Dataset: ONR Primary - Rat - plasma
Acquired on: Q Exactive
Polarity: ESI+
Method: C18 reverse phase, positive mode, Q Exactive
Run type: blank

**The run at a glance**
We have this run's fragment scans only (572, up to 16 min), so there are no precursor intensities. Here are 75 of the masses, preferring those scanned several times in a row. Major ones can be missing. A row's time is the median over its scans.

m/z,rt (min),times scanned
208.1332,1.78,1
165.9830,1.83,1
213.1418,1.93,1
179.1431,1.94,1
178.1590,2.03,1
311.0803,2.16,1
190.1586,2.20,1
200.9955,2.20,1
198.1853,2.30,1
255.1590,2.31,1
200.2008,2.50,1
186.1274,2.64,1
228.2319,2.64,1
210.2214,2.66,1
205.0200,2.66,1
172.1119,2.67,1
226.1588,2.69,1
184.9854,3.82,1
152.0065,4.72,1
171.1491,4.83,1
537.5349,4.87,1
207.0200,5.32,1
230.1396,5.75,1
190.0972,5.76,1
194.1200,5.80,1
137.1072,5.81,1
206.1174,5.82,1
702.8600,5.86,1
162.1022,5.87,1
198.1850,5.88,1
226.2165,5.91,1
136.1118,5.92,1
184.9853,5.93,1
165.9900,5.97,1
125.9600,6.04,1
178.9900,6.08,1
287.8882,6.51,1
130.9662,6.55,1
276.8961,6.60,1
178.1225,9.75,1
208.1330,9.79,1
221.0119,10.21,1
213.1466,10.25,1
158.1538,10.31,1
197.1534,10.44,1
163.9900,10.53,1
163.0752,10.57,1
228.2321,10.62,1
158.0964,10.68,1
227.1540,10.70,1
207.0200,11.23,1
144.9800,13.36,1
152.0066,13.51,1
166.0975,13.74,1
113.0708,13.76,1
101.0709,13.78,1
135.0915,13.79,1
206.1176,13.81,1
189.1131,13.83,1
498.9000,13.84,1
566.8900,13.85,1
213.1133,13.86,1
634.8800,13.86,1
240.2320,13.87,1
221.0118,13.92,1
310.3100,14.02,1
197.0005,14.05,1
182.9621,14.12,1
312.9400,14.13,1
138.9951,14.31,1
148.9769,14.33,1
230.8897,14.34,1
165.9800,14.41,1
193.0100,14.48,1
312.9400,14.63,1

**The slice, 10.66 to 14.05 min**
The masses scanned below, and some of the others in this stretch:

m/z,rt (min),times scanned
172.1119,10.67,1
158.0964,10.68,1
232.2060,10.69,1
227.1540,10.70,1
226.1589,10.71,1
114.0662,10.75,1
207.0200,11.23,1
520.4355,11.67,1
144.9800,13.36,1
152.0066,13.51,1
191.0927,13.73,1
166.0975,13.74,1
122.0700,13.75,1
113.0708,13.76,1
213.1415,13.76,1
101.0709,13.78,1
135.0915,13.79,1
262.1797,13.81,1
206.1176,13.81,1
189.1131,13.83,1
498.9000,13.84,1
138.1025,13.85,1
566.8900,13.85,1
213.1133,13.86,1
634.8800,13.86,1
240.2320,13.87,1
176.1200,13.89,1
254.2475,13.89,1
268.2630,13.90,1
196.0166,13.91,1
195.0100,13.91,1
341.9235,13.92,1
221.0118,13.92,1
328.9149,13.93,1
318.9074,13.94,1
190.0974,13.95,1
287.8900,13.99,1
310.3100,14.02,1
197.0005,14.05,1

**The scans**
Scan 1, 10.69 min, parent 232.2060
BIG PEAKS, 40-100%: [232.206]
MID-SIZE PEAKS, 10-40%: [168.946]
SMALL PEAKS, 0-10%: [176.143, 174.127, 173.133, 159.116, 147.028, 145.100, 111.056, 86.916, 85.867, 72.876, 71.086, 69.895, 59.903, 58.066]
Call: Best ion formula, uncertain: C16H26N+.

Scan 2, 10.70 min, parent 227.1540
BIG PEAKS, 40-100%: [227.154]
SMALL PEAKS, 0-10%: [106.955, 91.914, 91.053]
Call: Best ion formula, uncertain: C15H19N2+.

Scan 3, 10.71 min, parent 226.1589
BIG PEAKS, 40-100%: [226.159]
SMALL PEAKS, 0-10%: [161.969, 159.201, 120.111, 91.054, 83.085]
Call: The ion is C16H20N+.

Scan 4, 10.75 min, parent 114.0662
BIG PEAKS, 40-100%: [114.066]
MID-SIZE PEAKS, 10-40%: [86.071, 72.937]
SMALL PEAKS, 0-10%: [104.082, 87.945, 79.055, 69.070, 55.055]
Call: [M+H]+ of C4H7N3O; best candidate, uncertain: Creatinine, CN1CC(=O)NC1=N.

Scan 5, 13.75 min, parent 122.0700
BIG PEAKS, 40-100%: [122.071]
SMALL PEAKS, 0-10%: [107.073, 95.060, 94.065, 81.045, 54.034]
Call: Precursor loses HCN to 95.060. No confident formula. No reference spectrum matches.

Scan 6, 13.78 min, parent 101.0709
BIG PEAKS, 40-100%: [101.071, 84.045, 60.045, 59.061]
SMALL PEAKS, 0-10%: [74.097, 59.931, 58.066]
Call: The ion is C4H9N2O+. (p = 1.00).
Fragment ions: m/z 58.066 C3H8N+ | m/z 59.061 C2H7N2+ | m/z 60.045 C2H6NO+ | m/z 84.045 C4H6NO+ | m/z 101.071 C4H9N2O+ precursor

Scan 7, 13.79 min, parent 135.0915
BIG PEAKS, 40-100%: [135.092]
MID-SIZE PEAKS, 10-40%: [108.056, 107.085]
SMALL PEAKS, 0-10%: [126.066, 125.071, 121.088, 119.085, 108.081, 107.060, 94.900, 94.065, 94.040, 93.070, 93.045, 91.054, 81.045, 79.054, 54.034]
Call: The ion is C8H11N2+.

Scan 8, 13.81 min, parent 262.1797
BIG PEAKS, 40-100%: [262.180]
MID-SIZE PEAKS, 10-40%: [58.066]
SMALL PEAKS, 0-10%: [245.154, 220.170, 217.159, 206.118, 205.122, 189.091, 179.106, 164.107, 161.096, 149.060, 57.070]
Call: The ion is C16H24NO2+. (p = 1.00).
Fragment ions: m/z 57.070 C4H9+ | m/z 58.066 C3H8N+ | m/z 149.060 C9H9O2+ | m/z 161.096 C11H13O+ | m/z 164.107 C10H14NO+ | m/z 189.091 C12H13O2+ | m/z 206.118 C12H16NO2+ | m/z 220.170 C14H22NO+ | m/z 245.154 C16H21O2+ | m/z 262.180 C16H24NO2+ precursor

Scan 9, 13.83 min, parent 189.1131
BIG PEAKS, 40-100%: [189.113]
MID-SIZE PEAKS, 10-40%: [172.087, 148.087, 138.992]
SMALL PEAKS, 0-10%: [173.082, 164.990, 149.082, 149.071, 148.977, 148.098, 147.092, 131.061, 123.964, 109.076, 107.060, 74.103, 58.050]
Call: The ion is C10H13N4+. (p = 0.99).
Fragment ions: m/z 107.060 C6H7N2+ | m/z 109.076 C6H9N2+ | m/z 131.061 C8H7N2+ | m/z 147.092 C9H11N2+ | m/z 148.087 C8H10N3+ | m/z 149.082 C7H9N4+ | m/z 172.087 C10H10N3+ | m/z 173.082 C9H9N4+ | m/z 189.113 C10H13N4+ precursor

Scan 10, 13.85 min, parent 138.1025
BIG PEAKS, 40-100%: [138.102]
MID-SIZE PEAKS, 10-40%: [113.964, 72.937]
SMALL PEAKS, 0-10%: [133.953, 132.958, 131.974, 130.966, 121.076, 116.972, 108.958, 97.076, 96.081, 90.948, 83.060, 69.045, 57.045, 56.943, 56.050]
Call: The ion is C7H12N3+.

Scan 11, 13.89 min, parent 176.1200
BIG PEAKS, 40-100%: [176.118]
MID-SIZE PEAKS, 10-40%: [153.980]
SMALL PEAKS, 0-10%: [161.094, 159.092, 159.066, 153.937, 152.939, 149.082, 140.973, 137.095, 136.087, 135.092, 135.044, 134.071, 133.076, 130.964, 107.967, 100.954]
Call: No confident formula. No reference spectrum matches.

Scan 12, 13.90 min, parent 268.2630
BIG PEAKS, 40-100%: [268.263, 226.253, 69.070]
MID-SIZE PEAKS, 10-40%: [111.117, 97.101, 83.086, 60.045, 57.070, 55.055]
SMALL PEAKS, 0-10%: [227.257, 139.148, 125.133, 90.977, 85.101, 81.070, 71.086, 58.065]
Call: Best ion formula, uncertain: C17H34NO+. (p = 0.88).
Fragment ions: m/z 55.055 C4H7+ | m/z 57.070 C4H9+ | m/z 58.065 C3H8N+ | m/z 60.045 C2H6NO+ | m/z 69.070 C5H9+ | m/z 71.086 C5H11+ | m/z 83.086 C6H11+ | m/z 85.101 C6H13+ | m/z 97.101 C7H13+ | m/z 111.117 C8H15+ | m/z 125.133 C9H17+ | m/z 139.148 C10H19+ | m/z 226.253 C15H32N+ | m/z 268.263 C17H34NO+ precursor

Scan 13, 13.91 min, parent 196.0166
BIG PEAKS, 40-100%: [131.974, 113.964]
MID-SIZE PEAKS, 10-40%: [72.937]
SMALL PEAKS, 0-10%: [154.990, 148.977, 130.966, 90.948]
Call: Likely inorganic or metal-containing ion. (p = 0.80)

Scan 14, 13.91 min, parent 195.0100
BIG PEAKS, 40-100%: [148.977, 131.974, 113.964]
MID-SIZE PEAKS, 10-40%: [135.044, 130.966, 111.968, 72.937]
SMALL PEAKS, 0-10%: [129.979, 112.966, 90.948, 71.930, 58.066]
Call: Likely inorganic or metal-containing ion. (p = 0.80)

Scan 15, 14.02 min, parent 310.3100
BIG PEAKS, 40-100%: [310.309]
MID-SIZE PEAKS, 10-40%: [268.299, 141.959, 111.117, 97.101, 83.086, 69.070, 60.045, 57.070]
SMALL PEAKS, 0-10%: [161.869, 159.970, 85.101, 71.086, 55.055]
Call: The ion is C20H40NO+. (p = 1.00).
Fragment ions: m/z 55.055 C4H7+ | m/z 57.070 C4H9+ | m/z 60.045 C2H6NO+ | m/z 69.070 C5H9+ | m/z 71.086 C5H11+ | m/z 83.086 C6H11+ | m/z 85.101 C6H13+ | m/z 97.101 C7H13+ | m/z 111.117 C8H15+ | m/z 268.299 C18H38N+ | m/z 310.309 C20H40NO+ precursor

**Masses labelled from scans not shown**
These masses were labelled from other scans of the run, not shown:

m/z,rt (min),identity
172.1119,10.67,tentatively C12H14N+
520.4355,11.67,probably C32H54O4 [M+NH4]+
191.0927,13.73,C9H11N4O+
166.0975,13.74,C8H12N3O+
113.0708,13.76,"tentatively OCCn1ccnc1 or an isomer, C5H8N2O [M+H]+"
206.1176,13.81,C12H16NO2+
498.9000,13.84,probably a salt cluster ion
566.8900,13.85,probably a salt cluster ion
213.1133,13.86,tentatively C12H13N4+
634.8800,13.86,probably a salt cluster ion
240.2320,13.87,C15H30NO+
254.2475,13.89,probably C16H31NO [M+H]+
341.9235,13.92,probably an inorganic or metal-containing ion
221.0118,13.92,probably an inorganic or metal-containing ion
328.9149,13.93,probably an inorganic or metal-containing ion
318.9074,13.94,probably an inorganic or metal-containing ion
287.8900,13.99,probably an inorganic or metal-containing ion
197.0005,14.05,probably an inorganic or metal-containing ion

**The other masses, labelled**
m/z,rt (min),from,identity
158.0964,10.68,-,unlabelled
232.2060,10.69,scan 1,tentatively C16H26N+
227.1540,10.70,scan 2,tentatively C15H19N2+
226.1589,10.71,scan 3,probably C16H20N+
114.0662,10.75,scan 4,"tentatively Creatinine, C4H7N3O [M+H]+"
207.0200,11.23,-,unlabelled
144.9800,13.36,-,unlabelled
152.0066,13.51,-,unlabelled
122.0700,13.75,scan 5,unlabelled
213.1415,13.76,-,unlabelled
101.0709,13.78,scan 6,C4H9N2O+
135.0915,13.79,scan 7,probably C8H11N2+
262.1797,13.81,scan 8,C16H24NO2+
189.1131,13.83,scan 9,C10H13N4+
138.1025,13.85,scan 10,probably C7H12N3+
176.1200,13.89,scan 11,unlabelled
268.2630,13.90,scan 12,tentatively C17H34NO+
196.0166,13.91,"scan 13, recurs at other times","probably an inorganic or metal-containing ion (perhaps background, or a peak's tail)"
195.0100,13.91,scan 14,probably an inorganic or metal-containing ion
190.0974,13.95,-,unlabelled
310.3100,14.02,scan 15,C20H40NO+